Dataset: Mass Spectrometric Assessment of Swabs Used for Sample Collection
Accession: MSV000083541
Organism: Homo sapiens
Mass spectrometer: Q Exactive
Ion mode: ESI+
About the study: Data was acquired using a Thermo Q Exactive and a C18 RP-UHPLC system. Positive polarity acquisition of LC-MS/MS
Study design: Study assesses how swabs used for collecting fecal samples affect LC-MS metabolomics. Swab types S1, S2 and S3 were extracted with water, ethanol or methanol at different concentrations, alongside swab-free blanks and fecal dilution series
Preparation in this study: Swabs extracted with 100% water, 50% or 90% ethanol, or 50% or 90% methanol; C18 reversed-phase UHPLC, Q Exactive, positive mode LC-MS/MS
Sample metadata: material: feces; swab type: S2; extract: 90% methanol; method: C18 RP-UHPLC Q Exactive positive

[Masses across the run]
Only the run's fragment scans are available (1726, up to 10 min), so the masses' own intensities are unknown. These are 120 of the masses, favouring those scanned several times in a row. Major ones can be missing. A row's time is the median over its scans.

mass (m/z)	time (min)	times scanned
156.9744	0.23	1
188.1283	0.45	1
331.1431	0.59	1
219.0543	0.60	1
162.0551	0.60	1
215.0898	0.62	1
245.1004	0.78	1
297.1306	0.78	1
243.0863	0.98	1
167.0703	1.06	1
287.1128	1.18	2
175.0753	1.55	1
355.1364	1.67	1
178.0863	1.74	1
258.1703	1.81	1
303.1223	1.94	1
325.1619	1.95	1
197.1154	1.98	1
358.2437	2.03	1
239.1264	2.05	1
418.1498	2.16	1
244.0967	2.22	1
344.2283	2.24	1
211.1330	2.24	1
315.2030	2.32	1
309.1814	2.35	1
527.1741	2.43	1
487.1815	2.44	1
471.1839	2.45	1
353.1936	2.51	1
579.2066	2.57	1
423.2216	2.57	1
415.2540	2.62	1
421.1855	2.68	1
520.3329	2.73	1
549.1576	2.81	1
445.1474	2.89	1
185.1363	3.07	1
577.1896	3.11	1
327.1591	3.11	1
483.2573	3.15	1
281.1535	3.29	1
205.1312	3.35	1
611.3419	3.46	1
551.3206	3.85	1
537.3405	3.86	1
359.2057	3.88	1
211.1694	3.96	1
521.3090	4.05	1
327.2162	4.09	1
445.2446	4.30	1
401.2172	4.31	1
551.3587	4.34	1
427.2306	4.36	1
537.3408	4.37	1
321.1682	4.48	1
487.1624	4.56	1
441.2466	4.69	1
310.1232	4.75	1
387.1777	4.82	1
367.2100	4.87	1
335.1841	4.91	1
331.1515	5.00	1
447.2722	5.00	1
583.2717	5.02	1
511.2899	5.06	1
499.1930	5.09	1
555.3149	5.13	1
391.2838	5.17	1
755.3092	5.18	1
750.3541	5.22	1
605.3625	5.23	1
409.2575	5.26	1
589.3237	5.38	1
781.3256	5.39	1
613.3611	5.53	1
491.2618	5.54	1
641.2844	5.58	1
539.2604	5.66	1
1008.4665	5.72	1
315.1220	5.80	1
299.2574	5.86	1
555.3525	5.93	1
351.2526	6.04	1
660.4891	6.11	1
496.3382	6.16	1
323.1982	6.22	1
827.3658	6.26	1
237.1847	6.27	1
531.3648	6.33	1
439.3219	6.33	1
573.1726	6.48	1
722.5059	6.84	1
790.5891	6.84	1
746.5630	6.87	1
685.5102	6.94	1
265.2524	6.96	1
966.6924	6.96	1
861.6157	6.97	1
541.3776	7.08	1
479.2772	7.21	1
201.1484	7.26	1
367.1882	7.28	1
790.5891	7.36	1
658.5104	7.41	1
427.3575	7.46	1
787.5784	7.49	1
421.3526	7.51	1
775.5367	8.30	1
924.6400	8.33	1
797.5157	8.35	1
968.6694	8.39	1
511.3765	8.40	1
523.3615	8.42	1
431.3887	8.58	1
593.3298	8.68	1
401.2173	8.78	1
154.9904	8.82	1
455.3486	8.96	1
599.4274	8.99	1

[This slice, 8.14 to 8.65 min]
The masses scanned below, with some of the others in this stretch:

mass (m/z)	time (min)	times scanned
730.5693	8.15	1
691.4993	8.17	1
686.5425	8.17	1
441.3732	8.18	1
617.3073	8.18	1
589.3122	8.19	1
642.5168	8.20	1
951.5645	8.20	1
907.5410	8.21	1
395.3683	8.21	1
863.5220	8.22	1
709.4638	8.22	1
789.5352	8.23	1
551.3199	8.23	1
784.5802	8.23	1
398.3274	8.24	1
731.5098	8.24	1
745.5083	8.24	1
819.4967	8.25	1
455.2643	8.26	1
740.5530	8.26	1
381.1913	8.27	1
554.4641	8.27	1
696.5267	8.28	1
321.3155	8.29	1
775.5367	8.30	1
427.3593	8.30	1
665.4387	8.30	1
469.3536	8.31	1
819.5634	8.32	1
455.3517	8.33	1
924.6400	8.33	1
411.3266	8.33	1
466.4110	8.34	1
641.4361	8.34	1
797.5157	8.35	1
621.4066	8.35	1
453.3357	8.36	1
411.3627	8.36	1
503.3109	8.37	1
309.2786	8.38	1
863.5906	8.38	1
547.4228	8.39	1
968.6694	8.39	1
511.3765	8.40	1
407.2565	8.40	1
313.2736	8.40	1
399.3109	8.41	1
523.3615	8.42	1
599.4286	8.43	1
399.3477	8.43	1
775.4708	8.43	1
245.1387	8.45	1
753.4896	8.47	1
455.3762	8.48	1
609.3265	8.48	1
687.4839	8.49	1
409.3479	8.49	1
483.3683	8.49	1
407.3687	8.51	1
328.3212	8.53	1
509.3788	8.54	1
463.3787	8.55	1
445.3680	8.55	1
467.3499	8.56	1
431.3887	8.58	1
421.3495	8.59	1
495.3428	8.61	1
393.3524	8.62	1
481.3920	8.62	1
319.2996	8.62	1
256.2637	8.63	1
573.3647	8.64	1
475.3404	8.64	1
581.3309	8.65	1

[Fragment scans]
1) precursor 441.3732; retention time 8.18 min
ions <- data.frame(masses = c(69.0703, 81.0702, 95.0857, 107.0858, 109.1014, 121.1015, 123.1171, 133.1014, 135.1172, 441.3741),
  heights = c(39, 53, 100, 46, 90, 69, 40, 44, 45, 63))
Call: Likely formula C30H48O2 ([M+H]+, ion C30H49O2+).
Candidates for C30H48O2 [M+H]+, with the chance of each:
allobetulone, CC1(C)CCC23CCC4(C)C(CCC5C6(C)CCC(=O)C(C)(C)C6CCC54C)C2C1OC3 8%
Canophyllal, CC1C(=O)CCC2C1(C)CCC1C2(C)CCC2(C)C3CC(C)(C)CCC3(C=O)CCC12C 6%
none of these 86%
Peak formulas, by exact mass:
441.3741: precursor
135.1172: C10H15+
133.1014: C10H13+
123.1171: C9H15+
121.1015: C9H13+
109.1014: C8H13+
107.0858: C8H11+
95.0857: C7H11+
81.0702: C6H9+
69.0703: C5H9+

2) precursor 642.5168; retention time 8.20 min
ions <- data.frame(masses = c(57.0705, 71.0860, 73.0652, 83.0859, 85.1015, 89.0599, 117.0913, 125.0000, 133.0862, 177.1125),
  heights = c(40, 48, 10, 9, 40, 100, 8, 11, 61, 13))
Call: Likely formula C33H68O10 ([M+NH4]+, ion C33H72NO10+). Likely class: Organooxygen compounds.
Peak formulas, by exact mass:
177.1125: C8H17O4+
133.0862: C6H13O3+
117.0913: C6H13O2+
89.0599: C4H9O2+
85.1015: C6H13+
83.0859: C6H11+
73.0652: C4H9O+
71.0860: C5H11+
57.0705: C4H9+

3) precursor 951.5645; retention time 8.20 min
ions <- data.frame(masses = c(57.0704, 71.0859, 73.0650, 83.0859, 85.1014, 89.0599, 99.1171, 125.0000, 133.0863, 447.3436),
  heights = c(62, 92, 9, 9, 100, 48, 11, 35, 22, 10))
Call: Small ions: 133.0863 C6H13O3+, 99.1171 C7H15+, 89.0599 C4H9O2+, 85.1014 C6H13+, 83.0859 C6H11+, 73.0650 C4H9O+, 71.0859 C5H11+, 57.0704 C4H9+. Commonly read as 133.0863 (polyethylene glycol unit), 89.0599 (polyethylene glycol unit), though other structures fit.

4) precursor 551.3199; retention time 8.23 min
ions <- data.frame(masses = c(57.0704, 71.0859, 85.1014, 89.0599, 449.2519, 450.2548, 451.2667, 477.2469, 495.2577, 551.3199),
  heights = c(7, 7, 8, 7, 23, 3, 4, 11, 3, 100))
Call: Best ion formula, uncertain: C28H48NaO9+.
Peak formulas, by exact mass:
551.3199: precursor
495.2577: C24H40NaO9+ (loss of C4H8)
477.2469: C24H38NaO8+ (loss of C4H10O)
451.2667: C23H40NaO7+ (loss of C5H8O2)
449.2519: C23H38NaO7+ (loss of C5H10O2)
89.0599: C4H9O2+
85.1014: C6H13+
71.0859: C5H11+
57.0704: C4H9+

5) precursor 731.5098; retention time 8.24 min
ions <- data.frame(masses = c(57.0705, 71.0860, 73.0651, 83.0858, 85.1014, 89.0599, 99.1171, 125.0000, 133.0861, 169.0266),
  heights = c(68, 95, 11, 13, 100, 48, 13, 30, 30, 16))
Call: Tentatively CCCCCCCCCCOCCOCCOCCOCCOP(=O)(O)OCCOCCOCCOCCOCCCCCCCCCC or a related isomer (C36H75O12P, [M+H]+).
Peak formulas, by exact mass:
169.0266: C4H10O5P+
133.0861: C6H13O3+
125.0000: C2H6O4P+
99.1171: C7H15+
89.0599: C4H9O2+
85.1014: C6H13+
83.0858: C6H11+
73.0651: C4H9O+
71.0860: C5H11+
57.0705: C4H9+

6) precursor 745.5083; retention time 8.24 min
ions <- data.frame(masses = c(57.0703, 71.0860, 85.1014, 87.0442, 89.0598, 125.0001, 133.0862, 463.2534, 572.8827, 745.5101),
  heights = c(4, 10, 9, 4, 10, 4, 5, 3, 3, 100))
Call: Likely formula C38H74O12 ([M+Na]+, ion C38H74NaO12+). Another ion of the same compound would help confirm this.
Peak formulas, by exact mass:
745.5101: precursor
133.0862: C6H13O3+
89.0598: C4H9O2+
87.0442: C4H7O2+
85.1014: C6H13+
71.0860: C5H11+
57.0703: C4H9+

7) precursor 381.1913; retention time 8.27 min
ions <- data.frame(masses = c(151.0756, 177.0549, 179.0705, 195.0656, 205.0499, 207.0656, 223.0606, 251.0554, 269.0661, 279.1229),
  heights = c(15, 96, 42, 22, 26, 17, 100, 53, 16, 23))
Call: Best ion formula, uncertain: C20H29O7+.
Peak formulas, by exact mass:
279.1229: C15H19O5+ (loss of C5H10O2)
269.0661: C12H13O7+ (loss of C8H16)
251.0554: C12H11O6+ (loss of C8H18O)
223.0606: C11H11O5+ (loss of C9H18O2)
207.0656: C11H11O4+ (loss of C9H18O3)
205.0499: C11H9O4+ (loss of C9H20O3)
195.0656: C10H11O4+ (loss of C10H18O3)
179.0705: C10H11O3+
177.0549: C10H9O3+
151.0756: C9H11O2+

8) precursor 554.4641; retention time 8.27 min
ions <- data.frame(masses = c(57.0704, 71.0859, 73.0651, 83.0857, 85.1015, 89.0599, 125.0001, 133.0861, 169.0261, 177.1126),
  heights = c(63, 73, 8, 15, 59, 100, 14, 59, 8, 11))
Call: Likely formula C29H60O8 ([M+NH4]+, ion C29H64NO8+).
Peak formulas, by exact mass:
85.1015: C6H13+
83.0857: C6H11+
73.0651: C4H9O+
71.0859: C5H11+
57.0704: C4H9+

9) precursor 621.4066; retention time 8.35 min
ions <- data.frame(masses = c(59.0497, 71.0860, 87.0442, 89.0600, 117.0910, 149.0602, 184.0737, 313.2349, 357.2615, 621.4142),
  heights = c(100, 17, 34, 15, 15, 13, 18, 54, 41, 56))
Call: Best ion formula, uncertain: C30H63NaO9P+.
Peak formulas, by exact mass:
621.4142: precursor
357.2615: C18H38NaO5+
313.2349: C16H34NaO4+
149.0602: C9H9O2+
117.0910: C6H13O2+
89.0600: C4H9O2+
87.0442: C4H7O2+
71.0860: C5H11+
59.0497: C3H7O+

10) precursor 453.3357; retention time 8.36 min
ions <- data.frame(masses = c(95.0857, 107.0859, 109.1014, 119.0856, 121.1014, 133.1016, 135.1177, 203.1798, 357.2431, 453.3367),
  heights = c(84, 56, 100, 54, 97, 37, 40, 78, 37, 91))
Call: Level 3: related to the [M+H-H2O]+ ion of Beta-Boswellic acid, CC1CCC2(C)CCC3(C)C(=CCC4C5(C)CCC(O)C(C)(C(=O)O)C5CCC43C)C2C1C, with +O -H2 (+13.9793 Da). Ion formula C30H45O3+. Reads as CH2 oxidized to a carbonyl. Treat the relationship as a lead only.
Peak formulas, by exact mass:
453.3367: precursor
357.2431: C23H33O3+ (loss of C7H12)
203.1798: C15H23+
135.1177: C10H15+
133.1016: C10H13+
121.1014: C9H13+
119.0856: C9H11+
109.1014: C8H13+
107.0859: C8H11+
95.0857: C7H11+

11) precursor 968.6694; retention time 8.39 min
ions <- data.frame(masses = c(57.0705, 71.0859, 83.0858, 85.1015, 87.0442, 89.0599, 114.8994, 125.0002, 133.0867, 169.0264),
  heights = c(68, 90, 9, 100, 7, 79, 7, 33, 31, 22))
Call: Small ions: 133.0867 C6H13O3+, 89.0599 C4H9O2+, 87.0442 C4H7O2+, 85.1015 C6H13+, 83.0858 C6H11+, 71.0859 C5H11+, 57.0705 C4H9+. Commonly read as 133.0867 (polyethylene glycol unit), 89.0599 (polyethylene glycol unit), though other structures fit.

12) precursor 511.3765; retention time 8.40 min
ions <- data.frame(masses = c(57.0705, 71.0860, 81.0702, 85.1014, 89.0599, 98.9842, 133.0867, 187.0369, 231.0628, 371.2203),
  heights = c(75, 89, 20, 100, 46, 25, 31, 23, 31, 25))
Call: Candidate ion formulas, none certain: C26H56O7P+, score 0.39. Small ions: 133.0867 C6H13O3+, 89.0599 C4H9O2+, 85.1014 C6H13+, 81.0702 C6H9+, 71.0860 C5H11+, 57.0705 C4H9+. Commonly read as 133.0867 (polyethylene glycol unit), 89.0599 (polyethylene glycol unit), though other structures fit.

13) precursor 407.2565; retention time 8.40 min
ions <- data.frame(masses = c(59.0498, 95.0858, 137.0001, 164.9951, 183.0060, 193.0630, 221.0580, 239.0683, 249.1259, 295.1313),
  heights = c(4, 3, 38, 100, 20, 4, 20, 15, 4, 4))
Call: Candidate ion formulas, none certain: C20H40O6P+, score 0.53. The first would be C20H39O6P as [M+H]+. If C20H40O6P+: peaks explained: 249.1259 C11H22O4P+, 239.0683 C8H16O6P+, 221.0580 C8H14O5P+, 183.0060 C4H8O6P+, 164.9951 C4H6O5P+, 137.0001 C3H6O4P+, 59.0498 C3H7O+.

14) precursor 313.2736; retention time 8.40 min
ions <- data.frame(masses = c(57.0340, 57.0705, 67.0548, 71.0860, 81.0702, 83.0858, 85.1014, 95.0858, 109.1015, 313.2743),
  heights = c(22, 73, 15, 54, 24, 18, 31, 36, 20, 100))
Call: Ion formula C19H37O3+; adduct and structure open.
Peak formulas, by exact mass:
313.2743: precursor
109.1015: C8H13+
95.0858: C7H11+
85.1014: C6H13+
83.0858: C6H11+
81.0702: C6H9+
71.0860: C5H11+
67.0548: C5H7+
57.0705: C4H9+
57.0340: C3H5O+

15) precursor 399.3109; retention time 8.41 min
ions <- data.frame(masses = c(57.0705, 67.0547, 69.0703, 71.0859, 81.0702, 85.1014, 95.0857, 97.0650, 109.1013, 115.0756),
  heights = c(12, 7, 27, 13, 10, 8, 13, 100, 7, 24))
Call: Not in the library, but it fragments like aminoadipic acid-C16:0 (CCCCCCCCCCCCCCCC(=O)NC(CCCC(=O)O)C(=O)O) offset by -0.9952 = +CH -N. Likely C23H42O5, observed as [M+H]+. The scaffold is a hypothesis.
Peak formulas, by exact mass:
115.0756: C6H11O2+
109.1013: C8H13+
97.0650: C6H9O+
95.0857: C7H11+
85.1014: C6H13+
81.0702: C6H9+
71.0859: C5H11+
69.0703: C5H9+
67.0547: C5H7+
57.0705: C4H9+

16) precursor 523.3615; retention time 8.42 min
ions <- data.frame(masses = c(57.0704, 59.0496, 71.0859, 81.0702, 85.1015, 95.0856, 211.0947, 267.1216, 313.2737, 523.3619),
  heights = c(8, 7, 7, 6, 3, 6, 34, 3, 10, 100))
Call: Best ion formula, uncertain: C28H52NaO7+.
Peak formulas, by exact mass:
523.3619: precursor
313.2737: C19H37O3+
267.1216: C12H20NaO5+
211.0947: C9H16NaO4+
95.0856: C7H11+
85.1015: C6H13+
81.0702: C6H9+
71.0859: C5H11+
59.0496: C3H7O+
57.0704: C4H9+

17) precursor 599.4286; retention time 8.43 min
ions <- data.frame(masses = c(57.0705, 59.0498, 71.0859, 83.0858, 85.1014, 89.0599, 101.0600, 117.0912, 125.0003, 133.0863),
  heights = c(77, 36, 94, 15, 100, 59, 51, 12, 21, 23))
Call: Likely formula C30H63O9P ([M+H]+, ion C30H64O9P+).
Peak formulas, by exact mass:
133.0863: C6H13O3+
125.0003: C2H6O4P+
117.0912: C6H13O2+
101.0600: C5H9O2+
89.0599: C4H9O2+
85.1014: C6H13+
83.0858: C6H11+
71.0859: C5H11+
59.0498: C3H7O+
57.0705: C4H9+

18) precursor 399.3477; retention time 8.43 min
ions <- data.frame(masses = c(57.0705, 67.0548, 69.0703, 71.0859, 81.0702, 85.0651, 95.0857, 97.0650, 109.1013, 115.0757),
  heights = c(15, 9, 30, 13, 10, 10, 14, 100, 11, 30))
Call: Likely formula C24H46O4 ([M+H]+, ion C24H47O4+).
Peak formulas, by exact mass:
115.0757: C6H11O2+
109.1013: C8H13+
97.0650: C6H9O+
95.0857: C7H11+
85.0651: C5H9O+
81.0702: C6H9+
71.0859: C5H11+
69.0703: C5H9+
67.0548: C5H7+
57.0705: C4H9+

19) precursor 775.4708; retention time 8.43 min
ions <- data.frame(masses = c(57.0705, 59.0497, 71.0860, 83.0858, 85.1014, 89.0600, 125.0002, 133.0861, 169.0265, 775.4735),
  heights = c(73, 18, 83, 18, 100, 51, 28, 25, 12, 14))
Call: Small ions: 133.0861 C6H13O3+, 89.0600 C4H9O2+, 85.1014 C6H13+, 83.0858 C6H11+, 71.0860 C5H11+, 59.0497 C3H7O+, 57.0705 C4H9+. Commonly read as 133.0861 (polyethylene glycol unit), 89.0600 (polyethylene glycol unit), though other structures fit.

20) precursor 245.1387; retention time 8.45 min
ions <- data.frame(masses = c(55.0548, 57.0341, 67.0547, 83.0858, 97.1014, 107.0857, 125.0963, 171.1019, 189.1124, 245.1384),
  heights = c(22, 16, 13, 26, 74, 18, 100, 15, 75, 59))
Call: Ion formula C12H21O5+; adduct and structure open.
Peak formulas, by exact mass:
245.1384: precursor
189.1124: C9H17O4+ (loss of C3H4O)
171.1019: C9H15O3+ (loss of C3H6O2)
125.0963: C8H13O+ (loss of C4H8O4)
107.0857: C8H11+ (loss of C4H10O5)
97.1014: C7H13+ (loss of C5H8O5)
83.0858: C6H11+ (loss of C6H10O5)
67.0547: C5H7+ (loss of C7H14O5)
57.0341: C3H5O+ (loss of C9H16O4)
55.0548: C4H7+ (loss of C8H14O5)

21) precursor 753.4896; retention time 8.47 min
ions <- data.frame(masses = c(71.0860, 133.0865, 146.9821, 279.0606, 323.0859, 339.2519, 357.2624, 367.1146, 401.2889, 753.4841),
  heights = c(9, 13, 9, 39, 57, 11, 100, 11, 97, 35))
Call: Best ion formula, uncertain: C36H75NaO12P+.
Candidates for C36H75O12P [M+Na]+, with the chance of each:
CCCCCCCCCCOCCOCCOCCOCCOP(=O)(O)OCCOCCOCCOCCOCCCCCCCCCC 16%
none of these 84%
Peak formulas, by exact mass:
753.4841: precursor
357.2624: C18H38NaO5+
339.2519: C18H36NaO4+
279.0606: C8H17NaO7P+
146.9821: C2H5NaO4P+
133.0865: C6H13O3+
71.0860: C5H11+

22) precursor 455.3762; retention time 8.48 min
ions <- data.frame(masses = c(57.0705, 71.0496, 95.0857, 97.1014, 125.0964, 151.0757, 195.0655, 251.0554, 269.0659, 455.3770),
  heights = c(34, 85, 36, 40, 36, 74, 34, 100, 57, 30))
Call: Best ion formula, uncertain: C27H51O5+.
Peak formulas, by exact mass:
455.3770: precursor
151.0757: C9H11O2+
125.0964: C8H13O+
97.1014: C7H13+
95.0857: C7H11+
71.0496: C4H7O+
57.0705: C4H9+

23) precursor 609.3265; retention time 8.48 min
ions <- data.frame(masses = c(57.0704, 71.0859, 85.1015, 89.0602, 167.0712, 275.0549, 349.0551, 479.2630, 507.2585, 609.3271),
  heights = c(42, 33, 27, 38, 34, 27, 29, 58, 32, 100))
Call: Candidate ion formulas, none certain: C32H49O11+, score 0.65. The first would be C32H48O11 as [M+H]+. If C32H49O11+: assigned ions: 507.2585 C27H39O9+, 479.2630 C26H39O8+, 275.0549 C14H11O6+, 167.0712 C9H11O3+, 89.0602 C4H9O2+, 85.1015 C6H13+, 71.0859 C5H11+, 57.0704 C4H9+.

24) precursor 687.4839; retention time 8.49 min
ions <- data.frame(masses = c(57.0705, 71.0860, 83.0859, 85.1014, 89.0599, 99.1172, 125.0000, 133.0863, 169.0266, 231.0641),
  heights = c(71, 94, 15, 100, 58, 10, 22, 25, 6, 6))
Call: Small ions: 133.0863 C6H13O3+, 99.1172 C7H15+, 89.0599 C4H9O2+, 85.1014 C6H13+, 83.0859 C6H11+, 71.0860 C5H11+, 57.0705 C4H9+. Commonly read as 133.0863 (polyethylene glycol unit), 89.0599 (polyethylene glycol unit), though other structures fit.

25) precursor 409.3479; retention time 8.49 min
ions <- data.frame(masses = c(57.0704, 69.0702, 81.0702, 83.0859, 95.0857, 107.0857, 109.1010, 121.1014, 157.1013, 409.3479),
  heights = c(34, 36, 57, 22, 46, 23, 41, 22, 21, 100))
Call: Ion formula C29H45O+; adduct and structure open.
Peak formulas, by exact mass:
409.3479: precursor
157.1013: C12H13+
121.1014: C9H13+
109.1010: C8H13+
107.0857: C8H11+
95.0857: C7H11+
83.0859: C6H11+
81.0702: C6H9+
69.0702: C5H9+
57.0704: C4H9+

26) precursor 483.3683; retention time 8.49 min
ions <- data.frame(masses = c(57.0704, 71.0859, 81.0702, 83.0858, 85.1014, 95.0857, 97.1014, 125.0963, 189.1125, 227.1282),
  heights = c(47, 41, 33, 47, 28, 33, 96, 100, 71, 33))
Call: Candidate ion formulas, none certain: C28H51O6+, score 0.90. The first would be C28H50O6 as [M+H]+. If C28H51O6+: fragments: 227.1282 C12H19O4+, 189.1125 C9H17O4+, 125.0963 C8H13O+, 97.1014 C7H13+, 95.0857 C7H11+, 85.1014 C6H13+, 83.0858 C6H11+, 81.0702 C6H9+, 71.0859 C5H11+, 57.0704 C4H9+.

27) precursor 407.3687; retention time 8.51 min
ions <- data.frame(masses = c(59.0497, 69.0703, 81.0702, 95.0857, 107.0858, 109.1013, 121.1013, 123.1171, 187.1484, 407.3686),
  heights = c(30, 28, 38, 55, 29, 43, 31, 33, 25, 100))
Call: Ion formula C30H47+; adduct and structure open.
Peak formulas, by exact mass:
407.3686: precursor
187.1484: C14H19+
123.1171: C9H15+
121.1013: C9H13+
109.1013: C8H13+
107.0858: C8H11+
95.0857: C7H11+
81.0702: C6H9+
69.0703: C5H9+

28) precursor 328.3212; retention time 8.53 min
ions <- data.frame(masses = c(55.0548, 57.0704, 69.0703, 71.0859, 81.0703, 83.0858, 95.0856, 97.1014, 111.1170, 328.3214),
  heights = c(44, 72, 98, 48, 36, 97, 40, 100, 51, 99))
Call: Ion formula C20H42NO2+; adduct and structure open.
Peak formulas, by exact mass:
328.3214: precursor
111.1170: C8H15+
97.1014: C7H13+
95.0856: C7H11+
83.0858: C6H11+
81.0703: C6H9+
71.0859: C5H11+
69.0703: C5H9+
57.0704: C4H9+
55.0548: C4H7+

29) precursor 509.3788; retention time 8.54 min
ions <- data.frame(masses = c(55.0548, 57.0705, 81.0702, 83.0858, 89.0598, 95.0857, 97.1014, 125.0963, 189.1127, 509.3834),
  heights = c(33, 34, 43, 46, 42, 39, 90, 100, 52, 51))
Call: Small ions: 125.0963 C8H13O+, 97.1014 C7H13+, 95.0857 C7H11+, 89.0598 C4H9O2+, 83.0858 C6H11+, 81.0702 C6H9+, 57.0705 C4H9+, 55.0548 C4H7+. Commonly read as 89.0598 (polyethylene glycol unit), though other structures fit.

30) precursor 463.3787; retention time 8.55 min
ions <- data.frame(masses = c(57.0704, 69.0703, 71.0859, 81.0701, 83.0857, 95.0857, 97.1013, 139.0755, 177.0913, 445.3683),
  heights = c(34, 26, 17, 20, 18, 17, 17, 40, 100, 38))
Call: Ion formula C29H51O4+; adduct and structure open.
Peak formulas, by exact mass:
445.3683: C29H49O3+ (loss of H2O)
177.0913: C11H13O2+
139.0755: C8H11O2+
97.1013: C7H13+
95.0857: C7H11+
83.0857: C6H11+
81.0701: C6H9+
71.0859: C5H11+
69.0703: C5H9+
57.0704: C4H9+

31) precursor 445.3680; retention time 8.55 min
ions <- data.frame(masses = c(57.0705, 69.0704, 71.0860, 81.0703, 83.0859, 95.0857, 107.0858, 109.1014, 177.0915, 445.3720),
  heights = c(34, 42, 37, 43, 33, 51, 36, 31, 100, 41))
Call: Ion formula C29H49O3+; adduct and structure open.
Peak formulas, by exact mass:
445.3720: precursor
177.0915: C11H13O2+
109.1014: C8H13+
107.0858: C8H11+
95.0857: C7H11+
83.0859: C6H11+
81.0703: C6H9+
71.0860: C5H11+
69.0704: C5H9+
57.0705: C4H9+

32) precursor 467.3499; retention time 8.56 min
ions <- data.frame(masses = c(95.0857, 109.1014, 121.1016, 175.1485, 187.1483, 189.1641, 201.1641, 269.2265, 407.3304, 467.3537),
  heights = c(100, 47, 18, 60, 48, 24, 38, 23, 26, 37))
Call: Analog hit: methyl betulonate | C=C(C)C1CCC2(C(=O)OC)CCC3(C)C(CCC4C5(C)CCC(=O)C(C)(C)C5CCC43C)C12 | [M+H-H2O]+ | delta +15.9949 | +O. Ion formula C31H47O3+. The scaffold is a hypothesis.
Peak formulas, by exact mass:
467.3537: precursor
407.3304: C29H43O+ (loss of C2H4O2)
201.1641: C15H21+
189.1641: C14H21+
187.1483: C14H19+
175.1485: C13H19+
121.1016: C9H13+
109.1014: C8H13+
95.0857: C7H11+

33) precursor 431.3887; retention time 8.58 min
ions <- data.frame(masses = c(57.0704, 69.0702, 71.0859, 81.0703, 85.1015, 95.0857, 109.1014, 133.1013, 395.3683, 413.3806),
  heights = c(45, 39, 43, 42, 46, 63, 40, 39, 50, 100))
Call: Likely formula C29H50O2 ([M+H]+, ion C29H51O2+).
Candidates for C29H50O2 [M+H]+, with the chance of each:
Stigmast-4-ene-3,6-diol, CCC(CCC(C)C1CCC2C3CC(O)C4=CC(O)CCC4(C)C3CCC12C)C(C)C 19%
CCC(CCC(C)C1CCC2C3CC4OC45CC(O)CCC5(C)C3CCC12C)C(C)C 4%
24-Ethylcholest-14-ene-3,16-diol, CCC(CCC(C)C1C(O)C=C2C3CCC4CC(O)CCC4(C)C3CCC21C)C(C)C 4%
none of these 73%
Peak formulas, by exact mass:
395.3683: C29H47+ (loss of 2 H2O)
133.1013: C10H13+
109.1014: C8H13+
95.0857: C7H11+
85.1015: C6H13+
81.0703: C6H9+
71.0859: C5H11+
69.0702: C5H9+
57.0704: C4H9+

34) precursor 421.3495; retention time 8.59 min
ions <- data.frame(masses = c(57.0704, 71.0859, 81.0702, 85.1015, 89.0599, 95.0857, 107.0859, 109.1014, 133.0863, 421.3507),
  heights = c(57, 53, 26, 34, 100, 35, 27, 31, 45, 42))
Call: Small ions: 133.0863 C6H13O3+, 109.1014 C8H13+, 107.0859 C8H11+, 95.0857 C7H11+, 89.0599 C4H9O2+, 85.1015 C6H13+, 81.0702 C6H9+, 71.0859 C5H11+, 57.0704 C4H9+. Commonly read as 133.0863 (polyethylene glycol unit), 89.0599 (polyethylene glycol unit), though other structures fit.

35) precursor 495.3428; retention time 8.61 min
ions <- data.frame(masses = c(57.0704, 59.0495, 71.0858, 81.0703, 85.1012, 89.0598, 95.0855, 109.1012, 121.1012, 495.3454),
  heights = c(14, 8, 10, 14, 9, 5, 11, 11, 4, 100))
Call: Best ion formula, uncertain: C30H48NaO4+. Another ion of the same compound would help confirm this.
Peak formulas, by exact mass:
495.3454: precursor
121.1012: C9H13+
109.1012: C8H13+
95.0855: C7H11+
85.1012: C6H13+
81.0703: C6H9+
71.0858: C5H11+
59.0495: C3H7O+
57.0704: C4H9+

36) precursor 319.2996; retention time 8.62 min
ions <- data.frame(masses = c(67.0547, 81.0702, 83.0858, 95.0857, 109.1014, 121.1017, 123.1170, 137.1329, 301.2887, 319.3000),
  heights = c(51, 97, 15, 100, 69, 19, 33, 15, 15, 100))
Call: Ion formula C22H39O+; adduct and structure open. Likely class: Fatty Acyls.
Peak formulas, by exact mass:
319.3000: precursor
301.2887: C22H37+ (loss of H2O)
137.1329: C10H17+ (loss of C12H22O)
123.1170: C9H15+ (loss of C13H24O)
121.1017: C9H13+ (loss of C13H26O)
109.1014: C8H13+
95.0857: C7H11+
83.0858: C6H11+
81.0702: C6H9+
67.0547: C5H7+

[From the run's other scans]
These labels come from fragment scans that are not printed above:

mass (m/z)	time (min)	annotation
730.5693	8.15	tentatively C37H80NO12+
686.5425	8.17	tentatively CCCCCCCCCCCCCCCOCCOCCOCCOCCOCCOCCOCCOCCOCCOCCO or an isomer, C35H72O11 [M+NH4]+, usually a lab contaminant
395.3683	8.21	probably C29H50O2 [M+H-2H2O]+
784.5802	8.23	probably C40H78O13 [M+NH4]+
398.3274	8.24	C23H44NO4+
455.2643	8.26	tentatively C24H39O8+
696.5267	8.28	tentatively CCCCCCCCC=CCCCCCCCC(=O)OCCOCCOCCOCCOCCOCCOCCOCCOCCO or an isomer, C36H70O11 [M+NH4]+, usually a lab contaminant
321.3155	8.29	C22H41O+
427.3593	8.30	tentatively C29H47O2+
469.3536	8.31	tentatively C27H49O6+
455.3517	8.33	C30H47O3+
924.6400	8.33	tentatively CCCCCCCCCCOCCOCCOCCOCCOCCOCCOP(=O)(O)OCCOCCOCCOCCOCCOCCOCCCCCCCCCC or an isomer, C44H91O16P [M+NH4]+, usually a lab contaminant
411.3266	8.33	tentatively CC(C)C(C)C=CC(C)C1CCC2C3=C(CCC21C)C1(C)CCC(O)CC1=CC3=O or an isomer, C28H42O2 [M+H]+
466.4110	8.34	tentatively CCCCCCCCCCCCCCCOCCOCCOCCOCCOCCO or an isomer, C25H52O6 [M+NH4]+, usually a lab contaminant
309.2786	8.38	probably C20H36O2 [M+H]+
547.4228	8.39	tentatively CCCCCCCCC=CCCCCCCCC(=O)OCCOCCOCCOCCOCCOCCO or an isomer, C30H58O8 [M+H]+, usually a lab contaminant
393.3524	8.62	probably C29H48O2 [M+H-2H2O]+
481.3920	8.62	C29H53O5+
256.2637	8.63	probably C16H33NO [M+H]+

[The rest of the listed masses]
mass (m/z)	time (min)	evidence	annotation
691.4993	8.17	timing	probably [M+Na]+ of the molecule that gives 686.5425 (C35H72O11), usually a lab contaminant
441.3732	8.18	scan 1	probably C30H48O2 [M+H]+
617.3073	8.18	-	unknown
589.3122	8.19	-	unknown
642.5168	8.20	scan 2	probably C33H68O10 [M+NH4]+
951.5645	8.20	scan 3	unknown
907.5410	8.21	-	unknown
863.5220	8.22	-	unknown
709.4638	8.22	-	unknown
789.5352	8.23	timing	probably [M+Na]+ of the molecule that gives 784.5802 (C40H78O13)
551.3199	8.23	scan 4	tentatively C28H48NaO9+
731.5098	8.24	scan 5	tentatively CCCCCCCCCCOCCOCCOCCOCCOP(=O)(O)OCCOCCOCCOCCOCCCCCCCCCC or an isomer, C36H75O12P [M+H]+, usually a lab contaminant
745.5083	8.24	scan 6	probably C38H74O12 [M+Na]+
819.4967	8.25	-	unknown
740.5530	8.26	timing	probably [M+NH4]+ of the molecule that gives 745.5083 (C38H74O12)
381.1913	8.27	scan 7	tentatively C20H29O7+
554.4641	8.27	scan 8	probably C29H60O8 [M+NH4]+
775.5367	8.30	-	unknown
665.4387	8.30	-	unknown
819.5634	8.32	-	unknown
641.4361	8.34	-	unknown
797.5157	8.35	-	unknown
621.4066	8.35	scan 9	tentatively C30H63NaO9P+
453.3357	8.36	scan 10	C30H45O3+
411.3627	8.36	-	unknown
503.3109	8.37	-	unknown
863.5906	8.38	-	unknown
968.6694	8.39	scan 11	unknown
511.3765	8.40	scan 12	unknown
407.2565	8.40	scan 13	unknown
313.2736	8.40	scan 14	C19H37O3+
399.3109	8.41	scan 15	probably C23H42O5 [M+H]+
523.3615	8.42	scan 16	tentatively C28H52NaO7+
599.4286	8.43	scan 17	probably C30H63O9P [M+H]+
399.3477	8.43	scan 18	probably C24H46O4 [M+H]+
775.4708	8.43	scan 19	unknown
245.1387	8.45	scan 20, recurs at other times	C12H21O5+ (perhaps background, or a peak's tail)
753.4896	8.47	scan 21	tentatively C36H75NaO12P+
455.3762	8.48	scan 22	tentatively C27H51O5+
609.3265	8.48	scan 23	unknown
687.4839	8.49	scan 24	unknown
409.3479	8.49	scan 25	C29H45O+
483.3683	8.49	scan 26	unknown
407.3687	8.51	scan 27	C30H47+
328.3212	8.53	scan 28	C20H42NO2+
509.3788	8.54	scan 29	unknown
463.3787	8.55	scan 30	C29H51O4+
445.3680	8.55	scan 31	C29H49O3+
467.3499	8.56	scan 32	C31H47O3+
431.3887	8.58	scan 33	probably C29H50O2 [M+H]+
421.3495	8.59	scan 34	unknown
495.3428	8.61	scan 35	tentatively C30H48NaO4+
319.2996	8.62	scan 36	C22H39O+
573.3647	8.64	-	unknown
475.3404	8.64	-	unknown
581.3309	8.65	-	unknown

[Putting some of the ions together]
- At 8.17 min, 2 masses probably come from one molecule, tentatively CCCCCCCCCCCCCCCOCCOCCOCCOCCOCCOCCOCCOCCOCCOCCO or an isomer (C35H72O11), usually a lab contaminant: 686.5425 [M+NH4]+ and 691.4993 [M+Na]+.
- At 8.23 min, 2 masses probably come from one molecule, C40H78O13: 784.5802 [M+NH4]+ and 789.5352 [M+Na]+.
- At 8.24 min, 2 masses probably come from one molecule, C38H74O12: 745.5083 [M+Na]+ and 740.5530 [M+NH4]+.